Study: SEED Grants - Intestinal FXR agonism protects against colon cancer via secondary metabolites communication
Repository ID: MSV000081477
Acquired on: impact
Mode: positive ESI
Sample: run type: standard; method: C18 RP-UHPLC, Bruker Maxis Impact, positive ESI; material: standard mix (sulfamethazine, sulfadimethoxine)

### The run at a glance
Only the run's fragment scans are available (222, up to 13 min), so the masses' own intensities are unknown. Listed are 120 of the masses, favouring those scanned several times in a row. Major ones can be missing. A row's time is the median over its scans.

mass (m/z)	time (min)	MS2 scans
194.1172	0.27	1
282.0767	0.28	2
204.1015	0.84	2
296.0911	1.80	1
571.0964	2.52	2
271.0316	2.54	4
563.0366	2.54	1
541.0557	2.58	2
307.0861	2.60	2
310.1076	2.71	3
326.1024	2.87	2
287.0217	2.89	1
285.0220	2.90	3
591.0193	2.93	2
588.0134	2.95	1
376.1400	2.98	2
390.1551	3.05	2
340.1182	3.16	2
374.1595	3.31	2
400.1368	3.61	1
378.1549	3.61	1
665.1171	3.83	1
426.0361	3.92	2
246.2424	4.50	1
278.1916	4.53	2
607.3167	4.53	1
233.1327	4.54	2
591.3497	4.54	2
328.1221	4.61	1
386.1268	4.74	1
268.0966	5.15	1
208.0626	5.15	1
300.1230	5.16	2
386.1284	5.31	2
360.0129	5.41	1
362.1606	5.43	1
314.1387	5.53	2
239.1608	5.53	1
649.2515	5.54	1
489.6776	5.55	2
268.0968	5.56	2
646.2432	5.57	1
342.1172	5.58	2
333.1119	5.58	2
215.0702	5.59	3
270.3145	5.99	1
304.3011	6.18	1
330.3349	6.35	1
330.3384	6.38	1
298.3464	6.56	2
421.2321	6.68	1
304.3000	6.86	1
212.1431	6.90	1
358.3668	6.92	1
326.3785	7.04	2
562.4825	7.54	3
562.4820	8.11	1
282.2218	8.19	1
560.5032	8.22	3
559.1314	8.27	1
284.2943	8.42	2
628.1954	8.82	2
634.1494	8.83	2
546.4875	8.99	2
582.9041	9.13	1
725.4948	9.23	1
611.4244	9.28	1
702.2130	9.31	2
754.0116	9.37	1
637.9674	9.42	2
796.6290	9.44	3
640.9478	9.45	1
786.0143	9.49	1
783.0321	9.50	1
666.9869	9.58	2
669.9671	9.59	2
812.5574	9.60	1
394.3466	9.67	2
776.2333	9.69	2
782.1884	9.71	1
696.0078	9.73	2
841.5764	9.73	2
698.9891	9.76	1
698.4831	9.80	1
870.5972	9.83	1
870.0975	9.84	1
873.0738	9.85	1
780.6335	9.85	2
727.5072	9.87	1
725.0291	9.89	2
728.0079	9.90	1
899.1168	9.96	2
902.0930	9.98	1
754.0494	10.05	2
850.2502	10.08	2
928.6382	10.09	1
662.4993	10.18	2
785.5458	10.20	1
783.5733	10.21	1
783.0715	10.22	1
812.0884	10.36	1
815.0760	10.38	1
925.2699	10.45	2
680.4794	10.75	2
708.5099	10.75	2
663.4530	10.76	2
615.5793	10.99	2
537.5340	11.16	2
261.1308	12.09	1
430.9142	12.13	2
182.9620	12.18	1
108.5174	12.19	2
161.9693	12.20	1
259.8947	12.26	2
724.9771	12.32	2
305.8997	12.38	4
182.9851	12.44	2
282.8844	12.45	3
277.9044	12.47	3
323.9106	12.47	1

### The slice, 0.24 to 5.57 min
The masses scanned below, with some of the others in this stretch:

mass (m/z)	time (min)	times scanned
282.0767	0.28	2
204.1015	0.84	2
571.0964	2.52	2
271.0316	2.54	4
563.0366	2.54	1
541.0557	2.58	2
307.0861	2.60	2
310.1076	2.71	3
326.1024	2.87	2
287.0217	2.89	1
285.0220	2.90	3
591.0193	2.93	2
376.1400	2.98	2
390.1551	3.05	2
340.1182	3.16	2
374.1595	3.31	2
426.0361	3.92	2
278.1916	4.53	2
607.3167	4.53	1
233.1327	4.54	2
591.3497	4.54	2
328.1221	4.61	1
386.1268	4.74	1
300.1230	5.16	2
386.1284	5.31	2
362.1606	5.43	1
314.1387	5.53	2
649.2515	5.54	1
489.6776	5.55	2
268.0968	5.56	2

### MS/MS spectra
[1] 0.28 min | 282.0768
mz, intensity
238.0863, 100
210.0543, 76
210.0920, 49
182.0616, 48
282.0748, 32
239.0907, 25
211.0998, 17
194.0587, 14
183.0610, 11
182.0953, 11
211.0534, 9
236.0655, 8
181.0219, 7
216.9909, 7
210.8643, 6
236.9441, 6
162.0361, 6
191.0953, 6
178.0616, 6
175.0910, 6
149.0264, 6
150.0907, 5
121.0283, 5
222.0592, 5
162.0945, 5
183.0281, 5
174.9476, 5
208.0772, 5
Ion C16H12NO4+, likely [M+H]+ of C16H11NO4; structure open. This scan alone may not settle the call.
Peak formulas, by exact mass: 121.0283: C7H5O2+ | 182.0953: C13H12N+ | 194.0587: C13H8NO+ | 210.0543: C13H8NO2+ | 210.0920: C14H12NO+ | 238.0863: C15H12NO2+ | 282.0748: C16H12NO4+ (precursor)

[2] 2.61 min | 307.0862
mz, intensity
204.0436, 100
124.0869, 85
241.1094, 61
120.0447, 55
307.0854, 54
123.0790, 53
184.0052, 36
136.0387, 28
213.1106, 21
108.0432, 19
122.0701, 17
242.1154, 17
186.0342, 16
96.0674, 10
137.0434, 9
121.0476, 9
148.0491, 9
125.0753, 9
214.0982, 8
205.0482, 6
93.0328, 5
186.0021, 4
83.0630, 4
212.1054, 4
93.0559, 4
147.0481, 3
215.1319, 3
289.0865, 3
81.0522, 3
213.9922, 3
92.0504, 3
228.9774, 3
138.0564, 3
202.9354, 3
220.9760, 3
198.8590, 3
[M+H]+ of C13H14N4O3S, probably Cc1cc(C)nc(NS(=O)(=O)c2ccc(NC=O)cc2)n1. Likely class: Benzene and substituted derivatives.
Candidates for C13H14N4O3S [M+H]+, with the chance of each: Cc1cc(C)nc(NS(=O)(=O)c2ccc(NC=O)cc2)n1, p=0.71 | something else, p=0.29
Peak formulas, by exact mass: 93.0328: C6H5O+ | 108.0432: C4H4N4+• | 120.0447: C7H6NO+ (*c1ccc(NC=O)cc1) | 123.0790: C6H9N3+• | 124.0869: C6H10N3+ (*Nc1nc(C)cc(C)n1) | 136.0387: C7H6NO2+ | 184.0052: C7H6NO3S+ (*S(=O)(=O)c1ccc(NC=O)cc1) | 186.0342: C8H10O3S+• | 204.0436: C6H10N3O3S+ | 214.0982: C12H12N3O+ | 307.0854: C13H15N4O3S+ (precursor)

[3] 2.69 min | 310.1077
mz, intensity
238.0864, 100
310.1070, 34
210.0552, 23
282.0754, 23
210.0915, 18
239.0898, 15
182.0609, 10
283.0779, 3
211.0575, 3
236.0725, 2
Best ion formula, uncertain: C18H16NO4+.
Peak formulas, by exact mass: 210.0552: C13H8NO2+ | 210.0915: C14H12NO+ | 238.0864: C15H12NO2+ | 282.0754: C16H12NO4+ | 310.1070: C18H16NO4+ (precursor)

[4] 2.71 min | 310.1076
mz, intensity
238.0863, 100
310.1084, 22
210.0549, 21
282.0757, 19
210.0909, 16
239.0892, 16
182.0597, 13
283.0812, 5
Best ion formula, uncertain: C18H16NO4+.
Peak formulas, by exact mass: 182.0597: C12H8NO+ | 210.0549: C13H8NO2+ | 210.0909: C14H12NO+ | 238.0863: C15H12NO2+ | 282.0757: C16H12NO4+ | 310.1084: C18H16NO4+ (precursor)

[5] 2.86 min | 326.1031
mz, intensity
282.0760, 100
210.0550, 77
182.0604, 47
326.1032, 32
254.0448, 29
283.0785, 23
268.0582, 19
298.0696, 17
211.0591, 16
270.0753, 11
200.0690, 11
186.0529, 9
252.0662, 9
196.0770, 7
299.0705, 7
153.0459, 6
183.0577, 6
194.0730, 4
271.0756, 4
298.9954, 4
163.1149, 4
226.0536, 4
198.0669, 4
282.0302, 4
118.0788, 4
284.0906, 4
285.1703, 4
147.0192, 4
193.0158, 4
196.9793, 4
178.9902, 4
Ion C18H16NO5+, likely [M+H]+ of C18H15NO5; structure open.
Peak formulas, by exact mass: 182.0604: C12H8NO+ | 210.0550: C13H8NO2+ | 252.0662: C15H10NO3+ | 254.0448: C14H8NO4+ | 270.0753: C15H12NO4+ | 282.0760: C16H12NO4+ | 298.0696: C16H12NO5+ | 326.1032: C18H16NO5+ (precursor)

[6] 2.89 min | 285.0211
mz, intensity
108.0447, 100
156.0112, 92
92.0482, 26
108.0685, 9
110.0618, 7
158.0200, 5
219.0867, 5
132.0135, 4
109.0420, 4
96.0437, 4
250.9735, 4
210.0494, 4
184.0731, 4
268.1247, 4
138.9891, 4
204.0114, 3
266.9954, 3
[M+H]+ of C10H9ClN4O2S, probably Sulfachloropyridazine, Nc1ccc(S(=O)(=O)Nc2ccc(Cl)nn2)cc1.
Candidates for C10H9ClN4O2S [M+H]+, with the chance of each: Sulfachloropyridazine, Nc1ccc(S(=O)(=O)Nc2ccc(Cl)nn2)cc1, p=0.88 | Sulfaclozine, Nc1ccc(S(=O)(=O)Nc2cncc(Cl)n2)cc1, p=0.04 | something else, p=0.08
Peak formulas, by exact mass: 96.0437: C5H6NO+ | 108.0447: C6H6NO+ | 156.0112: C6H6NO2S+ (*S(=O)(=O)c1ccc(N)cc1)

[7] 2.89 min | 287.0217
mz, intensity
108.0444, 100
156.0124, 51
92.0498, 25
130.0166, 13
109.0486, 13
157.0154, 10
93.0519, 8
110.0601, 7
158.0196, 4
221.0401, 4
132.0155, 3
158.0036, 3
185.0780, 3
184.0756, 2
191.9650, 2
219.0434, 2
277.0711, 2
Not annotated.

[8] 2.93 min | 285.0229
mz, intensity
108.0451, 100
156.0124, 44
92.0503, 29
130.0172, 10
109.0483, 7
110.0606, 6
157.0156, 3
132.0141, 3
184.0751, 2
Candidate ion formulas, none certain: C12H8ClF2N2O2+ 0.60. Top candidate: [M+H]+ of C12H7ClF2N2O2.

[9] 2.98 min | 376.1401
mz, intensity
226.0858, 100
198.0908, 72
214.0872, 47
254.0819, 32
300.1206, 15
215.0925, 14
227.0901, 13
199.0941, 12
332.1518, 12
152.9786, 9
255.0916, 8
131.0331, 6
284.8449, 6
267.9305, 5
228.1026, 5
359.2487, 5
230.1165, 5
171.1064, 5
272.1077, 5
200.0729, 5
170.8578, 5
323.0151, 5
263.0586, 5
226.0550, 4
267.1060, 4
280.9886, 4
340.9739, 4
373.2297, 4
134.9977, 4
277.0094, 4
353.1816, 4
Ion C19H22NO7+, likely [M+H]+ of C19H21NO7; structure open.
Peak formulas, by exact mass: 131.0331: C5H7O4+ | 198.0908: C13H12NO+ | 226.0858: C14H12NO2+ | 228.1026: C14H14NO2+ | 230.1165: C14H16NO2+ | 254.0819: C15H12NO3+

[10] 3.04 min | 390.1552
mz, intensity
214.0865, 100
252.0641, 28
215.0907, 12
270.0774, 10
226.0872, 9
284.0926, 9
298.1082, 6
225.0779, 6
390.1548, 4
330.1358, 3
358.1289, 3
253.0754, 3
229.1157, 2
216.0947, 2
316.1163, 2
Ion C20H24NO7+, likely [M+H]+ of C20H23NO7; structure open.
Peak formulas, by exact mass: 214.0865: C13H12NO2+ | 284.0926: C16H14NO4+ | 298.1082: C17H16NO4+ | 390.1548: C20H24NO7+ (precursor)

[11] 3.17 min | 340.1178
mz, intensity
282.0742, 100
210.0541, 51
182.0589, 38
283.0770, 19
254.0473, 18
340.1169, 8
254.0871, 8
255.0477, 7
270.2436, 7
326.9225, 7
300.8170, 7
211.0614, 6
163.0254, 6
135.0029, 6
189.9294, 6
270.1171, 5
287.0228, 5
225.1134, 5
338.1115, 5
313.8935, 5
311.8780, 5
Candidate ion formulas, none certain: C19H18NO5+ 0.76. Top candidate: [M+H]+ of C19H17NO5. Assuming C19H18NO5+: assigned ions: 282.0742 C16H12NO4+, 210.0541 C13H8NO2+, 182.0589 C12H8NO+.

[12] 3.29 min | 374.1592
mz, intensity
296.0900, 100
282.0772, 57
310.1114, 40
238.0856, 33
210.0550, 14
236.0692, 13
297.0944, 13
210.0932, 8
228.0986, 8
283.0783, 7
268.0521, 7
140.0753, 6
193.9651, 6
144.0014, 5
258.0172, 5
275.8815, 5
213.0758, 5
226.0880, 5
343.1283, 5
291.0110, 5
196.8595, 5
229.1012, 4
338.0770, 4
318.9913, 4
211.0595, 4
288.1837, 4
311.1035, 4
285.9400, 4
Best ion formula, uncertain: C20H24NO6+. This scan alone may not settle the call.
Peak formulas, by exact mass: 210.0550: C13H8NO2+ | 213.0758: C10H13O5+ | 229.1012: C18H13+ | 238.0856: C15H12NO2+ | 296.0900: C17H14NO4+

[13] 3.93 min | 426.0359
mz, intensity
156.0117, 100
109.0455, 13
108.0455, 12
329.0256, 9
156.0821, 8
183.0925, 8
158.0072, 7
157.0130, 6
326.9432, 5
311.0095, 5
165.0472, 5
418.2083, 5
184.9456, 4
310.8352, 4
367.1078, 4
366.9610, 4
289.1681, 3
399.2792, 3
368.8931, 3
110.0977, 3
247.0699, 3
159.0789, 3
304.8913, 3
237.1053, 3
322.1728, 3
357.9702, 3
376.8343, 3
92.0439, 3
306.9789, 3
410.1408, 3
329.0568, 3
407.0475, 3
Ion C15H16N5O4S3+, likely [M+H]+ of C15H15N5O4S3; structure open.
Candidates for C15H15N5O4S3 [M+H]+, with the chance of each: Cc1nnc(NS(=O)(=O)c2ccc(NS(=O)(=O)c3ccc(N)cc3)cc2)s1 (in silico), p=0.23 | something else, p=0.77
Peak formulas, by exact mass: 156.0117: C6H6NO2S+ | 165.0472: C8H9N2S+ | 311.0095: C11H11N4OS3+

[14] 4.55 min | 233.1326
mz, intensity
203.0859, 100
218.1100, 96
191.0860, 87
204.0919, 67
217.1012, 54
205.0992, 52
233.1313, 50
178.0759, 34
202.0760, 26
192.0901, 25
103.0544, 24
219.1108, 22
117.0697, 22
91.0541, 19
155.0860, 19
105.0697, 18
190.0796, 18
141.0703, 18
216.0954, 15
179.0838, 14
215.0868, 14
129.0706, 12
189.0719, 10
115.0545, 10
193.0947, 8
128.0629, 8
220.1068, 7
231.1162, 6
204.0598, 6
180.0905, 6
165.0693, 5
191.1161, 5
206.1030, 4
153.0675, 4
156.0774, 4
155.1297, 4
Best ion formula, uncertain: C18H17+. This spectrum alone may not be enough to confirm it.

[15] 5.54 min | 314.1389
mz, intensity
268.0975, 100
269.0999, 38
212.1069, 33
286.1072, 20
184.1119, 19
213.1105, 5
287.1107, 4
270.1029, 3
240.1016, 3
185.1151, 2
[M+H]+ of C18H19NO4, probably Coumarin 314, CCOC(=O)c1cc2cc3c4c(c2oc1=O)CCCN4CCC3. Likely class: Coumarins and derivatives.
Candidates for C18H19NO4 [M+H]+, with the chance of each: Coumarin 314, CCOC(=O)c1cc2cc3c4c(c2oc1=O)CCCN4CCC3, p=0.88 | something else, p=0.12
Peak formulas, by exact mass: 184.1119: C13H14N+ | 212.1069: C14H14NO+ | 268.0975: C16H14NO3+ | 286.1072: C16H16NO4+

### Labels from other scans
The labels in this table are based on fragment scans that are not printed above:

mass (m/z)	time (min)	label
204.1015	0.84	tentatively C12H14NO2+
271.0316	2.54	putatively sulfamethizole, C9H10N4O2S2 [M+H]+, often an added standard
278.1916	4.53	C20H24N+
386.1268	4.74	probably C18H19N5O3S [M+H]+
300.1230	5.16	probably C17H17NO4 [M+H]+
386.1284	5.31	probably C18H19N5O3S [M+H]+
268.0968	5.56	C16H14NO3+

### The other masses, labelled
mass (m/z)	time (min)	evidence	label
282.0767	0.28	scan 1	probably C16H11NO4 [M+H]+
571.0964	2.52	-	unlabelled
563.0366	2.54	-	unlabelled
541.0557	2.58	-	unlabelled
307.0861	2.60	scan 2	likely Cc1cc(C)nc(NS(=O)(=O)c2ccc(NC=O)cc2)n1, C13H14N4O3S [M+H]+
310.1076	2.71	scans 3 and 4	tentatively C18H16NO4+
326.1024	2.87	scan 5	probably C18H15NO5 [M+H]+
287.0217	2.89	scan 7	unlabelled
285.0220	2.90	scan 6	likely Sulfachloropyridazine, C10H9ClN4O2S [M+H]+, often an added standard
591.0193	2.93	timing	probably [2M+Na]+ of the molecule that gives 285.0220 (likely Sulfachloropyridazine), often an added standard
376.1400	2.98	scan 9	probably C19H21NO7 [M+H]+
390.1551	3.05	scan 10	probably C20H23NO7 [M+H]+
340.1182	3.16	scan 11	unlabelled
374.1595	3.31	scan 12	tentatively C20H24NO6+
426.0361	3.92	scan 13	probably C15H15N5O4S3 [M+H]+
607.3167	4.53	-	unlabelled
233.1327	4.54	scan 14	tentatively C18H17+
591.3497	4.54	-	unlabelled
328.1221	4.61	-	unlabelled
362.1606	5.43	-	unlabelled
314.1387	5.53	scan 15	likely Coumarin 314, C18H19NO4 [M+H]+, usually a lab contaminant
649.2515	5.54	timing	probably [2M+Na]+ of the molecule that gives 314.1387 (likely Coumarin 314), usually a lab contaminant
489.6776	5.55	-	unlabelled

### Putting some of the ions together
- At 2.90 min, 2 masses probably come from one molecule, likely Sulfachloropyridazine (C10H9ClN4O2S), often an added standard: 285.0220 [M+H]+ and 591.0193 [2M+Na]+.
- At 5.53 min, 2 masses probably come from one molecule, likely Coumarin 314 (C18H19NO4), usually a lab contaminant: 314.1387 [M+H]+ and 649.2515 [2M+Na]+.